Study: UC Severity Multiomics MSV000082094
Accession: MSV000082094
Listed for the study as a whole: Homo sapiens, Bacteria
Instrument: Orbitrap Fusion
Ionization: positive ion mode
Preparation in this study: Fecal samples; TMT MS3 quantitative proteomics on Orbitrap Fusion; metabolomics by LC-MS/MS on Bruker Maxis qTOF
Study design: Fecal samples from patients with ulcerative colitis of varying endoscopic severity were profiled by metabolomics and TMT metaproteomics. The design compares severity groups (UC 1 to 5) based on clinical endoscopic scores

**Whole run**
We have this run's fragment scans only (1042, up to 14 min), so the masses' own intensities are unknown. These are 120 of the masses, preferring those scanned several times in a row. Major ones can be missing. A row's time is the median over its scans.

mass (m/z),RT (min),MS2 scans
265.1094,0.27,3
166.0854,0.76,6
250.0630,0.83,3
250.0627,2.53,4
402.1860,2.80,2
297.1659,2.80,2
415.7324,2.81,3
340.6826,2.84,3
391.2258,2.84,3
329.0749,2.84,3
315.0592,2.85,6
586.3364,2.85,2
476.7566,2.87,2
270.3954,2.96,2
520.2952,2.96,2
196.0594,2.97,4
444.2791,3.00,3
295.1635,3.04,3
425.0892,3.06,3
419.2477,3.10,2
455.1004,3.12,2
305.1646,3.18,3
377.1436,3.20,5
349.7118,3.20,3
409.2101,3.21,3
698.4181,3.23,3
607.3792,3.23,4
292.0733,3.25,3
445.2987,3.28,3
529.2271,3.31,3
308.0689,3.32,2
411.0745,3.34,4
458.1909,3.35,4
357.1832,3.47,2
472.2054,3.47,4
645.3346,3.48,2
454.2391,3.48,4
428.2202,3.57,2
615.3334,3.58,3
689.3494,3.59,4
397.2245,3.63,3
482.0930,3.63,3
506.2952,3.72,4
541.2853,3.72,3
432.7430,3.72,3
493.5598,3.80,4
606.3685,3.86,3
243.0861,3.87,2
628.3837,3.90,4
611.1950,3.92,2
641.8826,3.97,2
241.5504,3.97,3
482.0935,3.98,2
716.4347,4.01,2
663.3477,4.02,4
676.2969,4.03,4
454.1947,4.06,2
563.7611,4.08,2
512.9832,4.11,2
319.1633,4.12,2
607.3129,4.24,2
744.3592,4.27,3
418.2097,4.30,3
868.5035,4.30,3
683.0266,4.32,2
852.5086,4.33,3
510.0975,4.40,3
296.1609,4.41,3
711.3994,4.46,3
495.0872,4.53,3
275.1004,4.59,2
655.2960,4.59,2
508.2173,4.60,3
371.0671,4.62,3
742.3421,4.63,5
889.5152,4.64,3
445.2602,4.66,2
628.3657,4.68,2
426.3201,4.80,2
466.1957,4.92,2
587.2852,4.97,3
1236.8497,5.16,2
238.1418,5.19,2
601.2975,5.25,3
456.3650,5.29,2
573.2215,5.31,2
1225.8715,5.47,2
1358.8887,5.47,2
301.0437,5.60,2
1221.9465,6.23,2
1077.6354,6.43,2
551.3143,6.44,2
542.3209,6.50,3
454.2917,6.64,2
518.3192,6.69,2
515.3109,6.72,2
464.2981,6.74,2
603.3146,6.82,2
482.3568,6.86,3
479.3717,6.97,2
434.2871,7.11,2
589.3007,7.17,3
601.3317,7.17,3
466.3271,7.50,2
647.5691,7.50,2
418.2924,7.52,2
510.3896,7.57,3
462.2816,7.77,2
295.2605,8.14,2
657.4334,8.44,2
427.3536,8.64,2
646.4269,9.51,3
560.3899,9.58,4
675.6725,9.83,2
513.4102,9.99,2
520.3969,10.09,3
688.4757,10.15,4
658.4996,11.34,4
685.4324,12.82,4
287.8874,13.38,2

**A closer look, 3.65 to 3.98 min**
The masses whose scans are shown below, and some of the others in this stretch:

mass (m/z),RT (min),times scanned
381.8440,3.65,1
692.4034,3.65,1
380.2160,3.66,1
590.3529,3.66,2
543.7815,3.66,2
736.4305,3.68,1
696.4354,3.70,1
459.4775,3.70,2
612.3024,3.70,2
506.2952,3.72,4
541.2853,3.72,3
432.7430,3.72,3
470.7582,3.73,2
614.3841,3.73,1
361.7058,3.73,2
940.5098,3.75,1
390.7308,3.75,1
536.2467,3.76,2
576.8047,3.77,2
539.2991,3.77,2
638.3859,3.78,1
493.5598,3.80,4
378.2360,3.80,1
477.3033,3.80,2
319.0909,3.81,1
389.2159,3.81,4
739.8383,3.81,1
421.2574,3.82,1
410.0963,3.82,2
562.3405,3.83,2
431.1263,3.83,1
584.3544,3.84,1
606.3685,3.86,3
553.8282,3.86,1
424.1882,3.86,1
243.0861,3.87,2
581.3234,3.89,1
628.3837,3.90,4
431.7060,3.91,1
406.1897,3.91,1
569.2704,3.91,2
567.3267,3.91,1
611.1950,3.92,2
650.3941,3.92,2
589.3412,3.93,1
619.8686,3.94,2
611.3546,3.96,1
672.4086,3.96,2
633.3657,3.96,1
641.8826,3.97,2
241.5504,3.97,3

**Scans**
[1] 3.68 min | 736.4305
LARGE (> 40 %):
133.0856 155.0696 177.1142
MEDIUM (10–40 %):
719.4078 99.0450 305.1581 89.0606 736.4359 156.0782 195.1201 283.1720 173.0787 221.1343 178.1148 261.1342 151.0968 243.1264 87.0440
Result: Best ion formula, uncertain: C32H66NO17+. Estimated probability 0.56.
Fragment ions:
  87.0440 = C4H7O2+
  89.0606 = C4H9O2+
  99.0450 = C5H7O2+
  133.0856 = C6H13O3+
  151.0968 = C6H15O4+
  155.0696 = C8H11O3+
  177.1142 = C11H15NO+•
  243.1264 = C15H17NO2+•
  261.1342 = C12H21O6+
  305.1581 = C14H25O7+
  719.4078 = C32H63O17+ (NH3 lost)
  736.4359 = precursor

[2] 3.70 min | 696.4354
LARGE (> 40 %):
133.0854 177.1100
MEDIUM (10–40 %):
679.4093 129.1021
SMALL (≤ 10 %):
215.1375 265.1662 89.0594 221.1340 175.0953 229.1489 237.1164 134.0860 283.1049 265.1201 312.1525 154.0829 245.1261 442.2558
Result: [M+NH4]+ of C30H62O16, probably HO-PEG15-OH, OCCOCCOCCOCCOCCOCCOCCOCCOCCOCCOCCOCCOCCOCCOCCO. Estimated probability 0.89.
Fragment ions:
  89.0594 = C4H9O2+
  133.0854 = C6H13O3+
  175.0953 = C8H15O4+
  265.1201 = C18H17O2+
  679.4093 = C30H63O16+ (NH3 lost)
Candidates for C30H62O16 [M+NH4]+, with the chance of each:
  HO-PEG15-OH, OCCOCCOCCOCCOCCOCCOCCOCCOCCOCCOCCOCCOCCOCCOCCO: 0.89
  something else: 0.11

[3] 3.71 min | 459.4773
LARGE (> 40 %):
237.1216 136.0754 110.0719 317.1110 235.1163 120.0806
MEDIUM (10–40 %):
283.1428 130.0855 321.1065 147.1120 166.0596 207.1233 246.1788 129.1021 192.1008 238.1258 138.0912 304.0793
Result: Low-mass fragments fit 147.1120 C6H15N2O2+, 120.0806 C8H10N+.

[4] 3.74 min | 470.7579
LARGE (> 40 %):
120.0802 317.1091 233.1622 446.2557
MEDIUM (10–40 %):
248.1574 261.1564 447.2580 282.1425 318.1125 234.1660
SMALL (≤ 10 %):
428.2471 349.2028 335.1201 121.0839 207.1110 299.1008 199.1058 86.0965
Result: Low-mass fragments fit 120.0802 C8H10N+, 86.0965 C5H12N+.

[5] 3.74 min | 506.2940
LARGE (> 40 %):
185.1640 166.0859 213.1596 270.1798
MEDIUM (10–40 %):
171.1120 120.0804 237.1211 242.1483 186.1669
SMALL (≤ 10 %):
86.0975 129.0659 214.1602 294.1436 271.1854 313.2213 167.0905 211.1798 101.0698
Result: Ion C25H40N5O6+, likely [M+H]+ of C25H39N5O6; structure open. Estimated probability 0.89.
Fragment ions:
  101.0698 = C4H9N2O+
  120.0804 = C8H10N+
  129.0659 = C5H9N2O2+
  166.0859 = C9H12NO2+
  171.1120 = C8H15N2O2+
  185.1640 = C10H21N2O+
  211.1798 = C12H23N2O+
  213.1596 = C11H21N2O2+
  242.1483 = C11H20N3O3+
  270.1798 = C13H24N3O3+
  294.1436 = C14H20N3O4+
  313.2213 = C15H29N4O3+

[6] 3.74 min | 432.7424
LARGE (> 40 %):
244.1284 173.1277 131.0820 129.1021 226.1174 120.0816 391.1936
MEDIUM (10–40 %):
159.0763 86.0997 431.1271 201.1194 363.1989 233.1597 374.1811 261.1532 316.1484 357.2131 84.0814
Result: Low-mass fragments fit 120.0816 C8H10N+, 84.0814 C5H10N+.

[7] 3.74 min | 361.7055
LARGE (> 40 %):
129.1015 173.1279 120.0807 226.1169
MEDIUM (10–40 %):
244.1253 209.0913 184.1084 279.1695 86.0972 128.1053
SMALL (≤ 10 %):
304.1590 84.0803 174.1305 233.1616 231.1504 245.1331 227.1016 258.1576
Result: Low-mass fragments fit 120.0807 C8H10N+, 86.0972 C5H12N+, 84.0803 C5H10N+.

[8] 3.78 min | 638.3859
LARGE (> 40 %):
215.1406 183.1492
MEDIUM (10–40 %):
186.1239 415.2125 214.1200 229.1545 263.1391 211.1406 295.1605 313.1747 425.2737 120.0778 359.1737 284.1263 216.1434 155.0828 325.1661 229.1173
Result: Ion C30H52N7O8+, likely [M+H]+ of C30H51N7O8; structure open. A better scan would help confirm this. Estimated probability 0.72.
Fragment ions:
  183.1492 = C10H19N2O+
  186.1239 = C8H16N3O2+
  211.1406 = C6H19N4O4+
  215.1406 = C13H17N3+•
  229.1545 = C11H21N2O3+
  263.1391 = C14H19N2O3+
  295.1605 = C10H23N4O6+
  415.2125 = C24H31O6+

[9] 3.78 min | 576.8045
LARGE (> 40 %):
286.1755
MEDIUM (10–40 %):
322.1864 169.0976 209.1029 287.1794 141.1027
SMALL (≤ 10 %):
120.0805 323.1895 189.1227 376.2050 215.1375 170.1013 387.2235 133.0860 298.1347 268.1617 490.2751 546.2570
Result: Low-mass fragments fit 141.1027 C7H13N2O+, 120.0805 C8H10N+.

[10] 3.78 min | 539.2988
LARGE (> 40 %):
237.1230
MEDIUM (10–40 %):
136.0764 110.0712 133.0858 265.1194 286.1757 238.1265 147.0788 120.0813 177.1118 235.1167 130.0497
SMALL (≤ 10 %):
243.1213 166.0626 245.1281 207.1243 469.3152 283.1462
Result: Low-mass fragments fit 136.0764 C8H10NO+, 130.0497 C5H8NO3+, 120.0813 C8H10N+.

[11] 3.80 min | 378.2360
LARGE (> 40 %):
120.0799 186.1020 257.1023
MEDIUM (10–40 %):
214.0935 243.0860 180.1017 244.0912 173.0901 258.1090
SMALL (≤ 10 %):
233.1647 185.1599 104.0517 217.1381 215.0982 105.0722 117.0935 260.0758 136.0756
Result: Best ion formula, uncertain: C20H32N3O4+. Estimated probability 0.54.
Fragment ions:
  120.0799 = C8H10N+
  136.0756 = C8H10NO+
  180.1017 = C10H14NO2+
  186.1020 = C11H12N3+
  214.0935 = C9H14N2O4+•
  233.1647 = C14H21N2O+
Candidates for C20H31N3O4 [M+H]+, with the chance of each:
  Phe-Leu-Val, CC(C)CC(NC(=O)C(N)Cc1ccccc1)C(=O)NC(C(=O)O)C(C)C: 0.05
  Phe-Ile-Val, CCC(C)C(NC(=O)C(N)Cc1ccccc1)C(=O)NC(C(=O)O)C(C)C: 0.03
  Leu-Phe-Val, CC(C)CC(N)C(=O)NC(Cc1ccccc1)C(=O)NC(C(=O)O)C(C)C: 0.03
  something else: 0.89

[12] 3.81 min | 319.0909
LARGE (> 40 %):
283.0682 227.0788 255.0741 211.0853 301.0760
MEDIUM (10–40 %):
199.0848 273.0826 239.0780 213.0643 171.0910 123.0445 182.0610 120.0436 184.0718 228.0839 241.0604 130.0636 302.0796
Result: Ion C15H15N2O6+, likely [M+H]+ of C15H14N2O6; structure open. Estimated probability 0.93.
Fragment ions:
  120.0436 = C7H6NO+
  123.0445 = C7H7O2+
  130.0636 = C9H8N+
  171.0910 = C11H11N2+
  182.0610 = C12H8NO+
  199.0848 = C12H11N2O+
  211.0853 = C13H11N2O+
  213.0643 = C12H9N2O2+
  239.0780 = C11H13NO5+•
  241.0604 = C13H9N2O3+ (C2H6O3 lost)
  255.0741 = C14H11N2O3+ (CH2O2 + H2O lost)

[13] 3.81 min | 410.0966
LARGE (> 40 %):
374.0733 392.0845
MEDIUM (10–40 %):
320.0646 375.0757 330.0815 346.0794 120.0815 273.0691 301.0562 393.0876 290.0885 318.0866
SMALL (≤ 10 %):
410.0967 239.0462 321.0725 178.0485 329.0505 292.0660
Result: Ion C20H16N3O7+, likely [M+H]+ of C20H15N3O7; structure open. Estimated probability 0.94.
Fragment ions:
  120.0815 = C8H10N+
  178.0485 = C9H8NO3+
  239.0462 = C13H7N2O3+
  301.0562 = C15H11NO6+•
  318.0866 = C18H12N3O3+ (C2H4O4 lost)
  320.0646 = C17H10N3O4+ (C3H6O3 lost)
  330.0815 = C16H14N2O6+•
  346.0794 = C19H12N3O4+ (CH2O2 + H2O lost)
  374.0733 = C20H12N3O5+ (2 H2O lost)
  392.0845 = C20H14N3O6+ (H2O lost)
  410.0967 = precursor

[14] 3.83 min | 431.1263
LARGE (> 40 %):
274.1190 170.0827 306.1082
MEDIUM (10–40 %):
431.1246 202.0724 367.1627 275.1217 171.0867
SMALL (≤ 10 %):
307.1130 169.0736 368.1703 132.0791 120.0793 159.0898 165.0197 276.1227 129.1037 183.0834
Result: Best ion formula, uncertain: C22H19N6O2S+. Estimated probability 0.57.
Fragment ions:
  120.0793 = C8H10N+
  170.0827 = C11H10N2+•
  202.0724 = C9H8N5O+
  274.1190 = C17H14N4+•
  367.1627 = C22H19N6+ (O2S lost)
  431.1246 = precursor
Candidates for C22H18N6O2S [M+H]+, with the chance of each:
  O=S(=O)(Nc1ccccn1)c1ccc(N=Nc2ccc(Nc3ccncc3)cc2)cc1 (in silico): 0.16
  something else: 0.84

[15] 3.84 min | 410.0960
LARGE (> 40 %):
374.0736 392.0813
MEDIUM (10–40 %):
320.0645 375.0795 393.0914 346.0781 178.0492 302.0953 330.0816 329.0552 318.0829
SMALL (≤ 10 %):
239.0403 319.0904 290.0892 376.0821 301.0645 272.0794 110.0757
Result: Ion C20H16N3O7+, likely [M+H]+ of C20H15N3O7; structure open. Estimated probability 0.92.
Fragment ions:
  178.0492 = C9H8NO3+
  272.0794 = C17H10N3O+
  320.0645 = C17H10N3O4+ (C3H6O3 lost)
  330.0816 = C16H14N2O6+•
  346.0781 = C16H14N2O7+•
  374.0736 = C20H12N3O5+ (2 H2O lost)
  393.0914 = C20H15N3O6+•

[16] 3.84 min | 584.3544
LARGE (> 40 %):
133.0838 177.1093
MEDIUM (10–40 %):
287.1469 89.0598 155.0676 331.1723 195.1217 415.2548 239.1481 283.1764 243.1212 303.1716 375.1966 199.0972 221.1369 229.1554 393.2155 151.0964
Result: Low-mass fragments fit 89.0598 C4H9O2+.

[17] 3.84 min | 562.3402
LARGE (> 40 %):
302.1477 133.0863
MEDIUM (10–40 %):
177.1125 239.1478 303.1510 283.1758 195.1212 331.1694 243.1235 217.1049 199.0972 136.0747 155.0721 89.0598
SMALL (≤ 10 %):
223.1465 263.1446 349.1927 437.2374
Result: Low-mass fragments fit 133.0863 C6H13O3+, 89.0598 C4H9O2+.

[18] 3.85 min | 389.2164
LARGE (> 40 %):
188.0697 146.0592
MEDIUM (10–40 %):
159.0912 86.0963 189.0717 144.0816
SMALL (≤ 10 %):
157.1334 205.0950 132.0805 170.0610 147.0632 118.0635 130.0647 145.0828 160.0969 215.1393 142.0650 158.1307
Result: Tentatively CC(C)CC(NC(=O)C(C)N)C(=O)NC(Cc1c[nH]c2ccccc12)C(=O)O or a related isomer (C20H28N4O4, [M+H]+). Estimated probability 0.53.
Fragment ions:
  86.0963 = C5H12N+
  132.0805 = C9H10N+
  144.0816 = C10H10N+
  146.0592 = C9H8NO+
  157.1334 = C8H17N2O+
  159.0912 = C10H11N2+
  188.0697 = C11H10NO2+
  205.0950 = C11H13N2O2+
Candidates for C20H28N4O4 [M+H]+, with the chance of each:
  CC(C)CC(NC(=O)C(C)N)C(=O)NC(Cc1c[nH]c2ccccc12)C(=O)O: 0.31
  CCC(C)C(NC(=O)C(C)N)C(=O)NC(Cc1c[nH]c2ccccc12)C(=O)O: 0.04
  something else: 0.65

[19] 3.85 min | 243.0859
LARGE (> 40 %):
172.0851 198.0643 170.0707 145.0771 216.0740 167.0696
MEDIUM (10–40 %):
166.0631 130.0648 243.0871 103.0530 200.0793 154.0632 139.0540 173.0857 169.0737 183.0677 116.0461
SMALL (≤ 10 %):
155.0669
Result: Tentative: lumichrome (C12H10N4O2, [M+H]+), Cc1cc2nc3[nH]c(=O)[nH]c(=O)c3nc2cc1C, or a close isomer.
Fragment ions:
  103.0530 = C8H7+
  116.0461 = C3H6N3O2+
  130.0648 = C9H8N+
  170.0707 = C10H8N3+ (C2H3NO2 lost)
  172.0851 = C10H10N3+ (C2HNO2 lost)
  198.0643 = C11H8N3O+ (CH3NO lost)
  243.0871 = precursor

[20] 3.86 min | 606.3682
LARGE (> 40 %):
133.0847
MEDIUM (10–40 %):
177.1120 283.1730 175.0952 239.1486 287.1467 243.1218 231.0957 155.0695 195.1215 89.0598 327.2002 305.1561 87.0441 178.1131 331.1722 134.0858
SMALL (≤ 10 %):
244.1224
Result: Low-mass fragments fit 89.0598 C4H9O2+, 87.0441 C4H7O2+.

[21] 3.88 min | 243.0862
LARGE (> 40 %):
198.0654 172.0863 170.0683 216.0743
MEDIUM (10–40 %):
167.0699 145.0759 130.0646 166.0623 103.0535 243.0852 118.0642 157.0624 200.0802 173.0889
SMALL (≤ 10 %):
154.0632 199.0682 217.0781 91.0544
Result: Best structure, with high confidence: lumichrome, Cc1cc2nc3[nH]c(=O)[nH]c(=O)c3nc2cc1C (C12H10N4O2, [M+H]+). Estimated probability 0.90.
Fragment ions:
  91.0544 = C7H7+
  103.0535 = C8H7+
  118.0642 = C8H8N+
  130.0646 = C9H8N+
  145.0759 = C9H9N2+ (C3H2N2O2 lost)
  157.0624 = C9H7N3+•
  172.0863 = C10H10N3+ (C2HNO2 lost)
  198.0654 = C11H8N3O+ (CH3NO lost)
  200.0802 = C11H10N3O+ (HNCO lost)
  243.0852 = precursor
Candidates for C12H10N4O2 [M+H]+, with the chance of each:
  lumichrome, Cc1cc2nc3[nH]c(=O)[nH]c(=O)c3nc2cc1C: 0.90
  something else: 0.10

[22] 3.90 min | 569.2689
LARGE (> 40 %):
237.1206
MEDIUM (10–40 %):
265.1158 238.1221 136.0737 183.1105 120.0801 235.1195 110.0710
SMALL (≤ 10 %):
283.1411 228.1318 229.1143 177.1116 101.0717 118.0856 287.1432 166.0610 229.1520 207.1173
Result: Low-mass fragments fit 120.0801 C8H10N+, 118.0856 C5H12NO2+, 101.0717 C4H9N2O+.

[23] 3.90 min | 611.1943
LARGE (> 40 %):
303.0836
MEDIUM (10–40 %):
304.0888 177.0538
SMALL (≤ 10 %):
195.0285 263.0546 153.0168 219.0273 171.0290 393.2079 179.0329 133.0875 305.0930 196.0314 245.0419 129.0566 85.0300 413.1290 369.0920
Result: Tentatively Hesperidin, COc1ccc(C2CC(=O)c3c(O)cc(OC4OC(COC5OC(C)C(O)C(O)C5O)C(O)C(O)C4O)cc3O2)cc1O or a related isomer (C28H34O15, [M+H]+). Estimated probability 0.51.
Fragment ions:
  153.0168 = C7H5O4+
  177.0538 = C10H9O3+
  195.0285 = C9H7O5+
  219.0273 = C11H7O5+
  263.0546 = C13H11O6+
  303.0836 = C16H15O6+

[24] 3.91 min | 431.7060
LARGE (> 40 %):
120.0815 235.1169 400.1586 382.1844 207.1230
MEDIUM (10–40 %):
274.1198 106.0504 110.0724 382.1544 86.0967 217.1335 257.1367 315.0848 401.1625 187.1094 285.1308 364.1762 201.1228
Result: Low-mass fragments fit 120.0815 C8H10N+, 86.0967 C5H12N+.

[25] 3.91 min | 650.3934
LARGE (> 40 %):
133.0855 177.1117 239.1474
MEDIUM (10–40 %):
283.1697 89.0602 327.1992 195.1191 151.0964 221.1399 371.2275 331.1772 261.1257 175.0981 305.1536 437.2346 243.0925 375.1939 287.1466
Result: Ion C28H60NO15+, likely [M+NH4]+ of C28H56O15; structure open. A better scan would help confirm this. Estimated probability 0.71.
Fragment ions:
  89.0602 = C4H9O2+
  133.0855 = C6H13O3+
  151.0964 = C6H15O4+
  175.0981 = C11H13NO+•
  177.1117 = C8H17O4+
  221.1399 = C13H19NO2+•
  239.1474 = C10H23O6+
  261.1257 = C19H17O+
  283.1697 = C19H23O2+
  287.1466 = C14H23O6+
  305.1536 = C21H21O2+
  327.1992 = C14H31O8+
  331.1772 = C19H25NO4+•
  371.2275 = C16H35O9+
Candidates, with the chance of each:
  COC(=O)CCOCCOCCOCCOCCOCCOCCOCCOCCOCCOCCOCCOCCO as [M+NH4]+: 0.25
  NOCCOCCOCCOCCOCCOCCOCCOCCOCCOCCOCCOCCOCCOCCO as [M+H]+: 0.12
  CC(=O)OCCOCCOCCOCCOCCOCCOCCOCCOCCOCCOCCOCCOCCO as [M+NH4]+: 0.04
  something else: 0.59

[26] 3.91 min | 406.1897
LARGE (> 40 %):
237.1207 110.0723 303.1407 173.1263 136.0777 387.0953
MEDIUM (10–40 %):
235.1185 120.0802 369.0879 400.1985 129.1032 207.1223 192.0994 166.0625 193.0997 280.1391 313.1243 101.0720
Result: Low-mass fragments fit 120.0802 C8H10N+.

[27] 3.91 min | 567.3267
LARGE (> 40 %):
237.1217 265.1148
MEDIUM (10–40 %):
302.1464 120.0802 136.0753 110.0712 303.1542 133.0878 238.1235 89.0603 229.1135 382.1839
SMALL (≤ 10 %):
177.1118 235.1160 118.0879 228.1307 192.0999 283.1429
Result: Low-mass fragments fit 120.0802 C8H10N+, 89.0603 C4H9O2+.

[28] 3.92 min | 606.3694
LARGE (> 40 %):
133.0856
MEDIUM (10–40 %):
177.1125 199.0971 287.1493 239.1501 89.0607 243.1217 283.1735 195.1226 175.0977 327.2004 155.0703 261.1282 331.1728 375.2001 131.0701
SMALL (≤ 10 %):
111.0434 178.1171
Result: Low-mass fragments fit 89.0607 C4H9O2+.

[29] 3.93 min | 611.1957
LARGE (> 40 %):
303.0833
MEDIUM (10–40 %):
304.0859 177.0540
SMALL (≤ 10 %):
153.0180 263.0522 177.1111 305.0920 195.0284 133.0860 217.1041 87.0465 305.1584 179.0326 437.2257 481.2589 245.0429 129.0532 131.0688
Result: Formula C28H34O15, ion [M+H]+. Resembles Neohesperidin (COc1ccc(C2CC(=O)c3c(O)cc(OC4OC(CO)C(O)C(O)C4OC4OC(C)C(O)C(O)C4O)cc3O2)cc1O) but not peak for peak; possibly an isomer. The spectrum does not separate it from 7-[(2-O-alpha-L-Rhamnopyranosyl-beta-D-glucopyranosyl)oxy]-4',5-dihydroxy-3'-methoxyflavanone (COc1cc(C2CC(=O)c3c(O)cc(OC4OC(CO)C(O)C(O)C4OC4OC(C)C(O)C(O)C4O)cc3O2)ccc1O).
Fragment ions:
  129.0532 = C6H9O3+
  153.0180 = C7H5O4+
  177.0540 = C10H9O3+
  179.0326 = C9H7O4+
  195.0284 = C9H7O5+
  245.0429 = C13H9O5+
  303.0833 = C16H15O6+

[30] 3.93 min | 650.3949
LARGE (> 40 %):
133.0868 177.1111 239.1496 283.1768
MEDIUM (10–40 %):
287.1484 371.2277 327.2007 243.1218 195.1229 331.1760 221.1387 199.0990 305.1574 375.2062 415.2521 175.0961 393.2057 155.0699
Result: Best ion formula, uncertain: C28H60NO15+. A better scan would help confirm this. Estimated probability 0.73.
Fragment ions:
  133.0868 = C6H13O3+
  155.0699 = C8H11O3+
  175.0961 = C8H15O4+
  177.1111 = C8H17O4+
  195.1229 = C8H19O5+
  199.0990 = C13H13NO+•
  221.1387 = C10H21O5+
  239.1496 = C10H23O6+
  243.1218 = C12H19O5+
  283.1768 = C15H25NO4+•
  287.1484 = C14H23O6+
  305.1574 = C14H25O7+
  327.2007 = C14H31O8+
  331.1760 = C16H27O7+
  371.2277 = C16H35O9+
  415.2521 = C18H39O10+

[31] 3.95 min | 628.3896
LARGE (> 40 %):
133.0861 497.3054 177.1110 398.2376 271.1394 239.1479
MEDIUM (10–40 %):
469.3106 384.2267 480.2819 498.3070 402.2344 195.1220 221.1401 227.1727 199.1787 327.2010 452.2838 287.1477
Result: Not annotated.

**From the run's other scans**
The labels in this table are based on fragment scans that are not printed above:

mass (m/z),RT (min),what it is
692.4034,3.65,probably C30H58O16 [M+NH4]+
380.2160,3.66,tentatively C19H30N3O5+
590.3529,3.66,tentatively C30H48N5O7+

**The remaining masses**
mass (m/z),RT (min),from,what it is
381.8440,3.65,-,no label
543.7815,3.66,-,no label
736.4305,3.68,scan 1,tentatively C32H66NO17+
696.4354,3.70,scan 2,"likely HO-PEG15-OH, C30H62O16 [M+NH4]+, usually a lab contaminant"
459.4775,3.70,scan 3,no label
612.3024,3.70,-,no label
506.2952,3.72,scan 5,probably C25H39N5O6 [M+H]+
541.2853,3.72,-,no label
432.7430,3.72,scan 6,no label
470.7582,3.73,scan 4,no label
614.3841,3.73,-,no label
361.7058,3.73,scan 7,no label
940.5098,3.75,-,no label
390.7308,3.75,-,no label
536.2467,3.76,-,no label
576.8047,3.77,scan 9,no label
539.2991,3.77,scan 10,no label
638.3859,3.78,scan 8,probably C30H51N7O8 [M+H]+
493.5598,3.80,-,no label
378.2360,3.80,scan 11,tentatively C20H32N3O4+
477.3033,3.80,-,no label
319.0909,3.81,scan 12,probably C15H14N2O6 [M+H]+
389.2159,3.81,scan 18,"tentatively CC(C)CC(NC(=O)C(C)N)C(=O)NC(Cc1c[nH]c2ccccc12)C(=O)O or an isomer, C20H28N4O4 [M+H]+"
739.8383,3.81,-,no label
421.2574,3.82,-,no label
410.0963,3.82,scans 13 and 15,probably C20H15N3O7 [M+H]+
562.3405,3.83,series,"probably a PEG-type polymer or detergent, one of a series with steps of C2H4O"
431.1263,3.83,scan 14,tentatively C22H19N6O2S+
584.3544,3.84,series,"probably a PEG-type polymer or detergent, one of a series with steps of C2H4O"
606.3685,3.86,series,"probably a PEG-type polymer or detergent, one of a series with steps of C2H4O"
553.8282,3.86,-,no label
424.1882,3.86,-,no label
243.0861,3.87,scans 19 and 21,"lumichrome, C12H10N4O2 [M+H]+"
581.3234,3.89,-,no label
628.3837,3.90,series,"probably a PEG-type polymer or detergent, one of a series with steps of C2H4O"
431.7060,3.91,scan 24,no label
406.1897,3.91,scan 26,no label
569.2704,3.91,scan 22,no label
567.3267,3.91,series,"probably a PEG-type polymer or detergent, one of a series with steps of C2H4O"
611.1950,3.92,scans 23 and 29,"tentatively Hesperidin or an isomer, C28H34O15 [M+H]+"
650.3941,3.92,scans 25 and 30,"probably C28H56O15 [M+NH4]+, in a PEG-type series, so probably a contaminant"
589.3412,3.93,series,"probably a PEG-type polymer or detergent, one of a series with steps of C2H4O"
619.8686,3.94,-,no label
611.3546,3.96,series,"probably a PEG-type polymer or detergent, one of a series with steps of C2H4O"
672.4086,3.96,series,"probably a PEG-type polymer or detergent, one of a series with steps of C2H4O"
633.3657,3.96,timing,"probably [M+H]+ of the molecule that gives 650.3941 (C28H56O15), in a PEG-type series, so probably a contaminant"
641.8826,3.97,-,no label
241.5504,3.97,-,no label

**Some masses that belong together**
- At 3.92 min, 2 masses probably come from one molecule, C28H56O15, in a PEG-type series, so probably a contaminant: 650.3941 [M+NH4]+ and 633.3657 [M+H]+.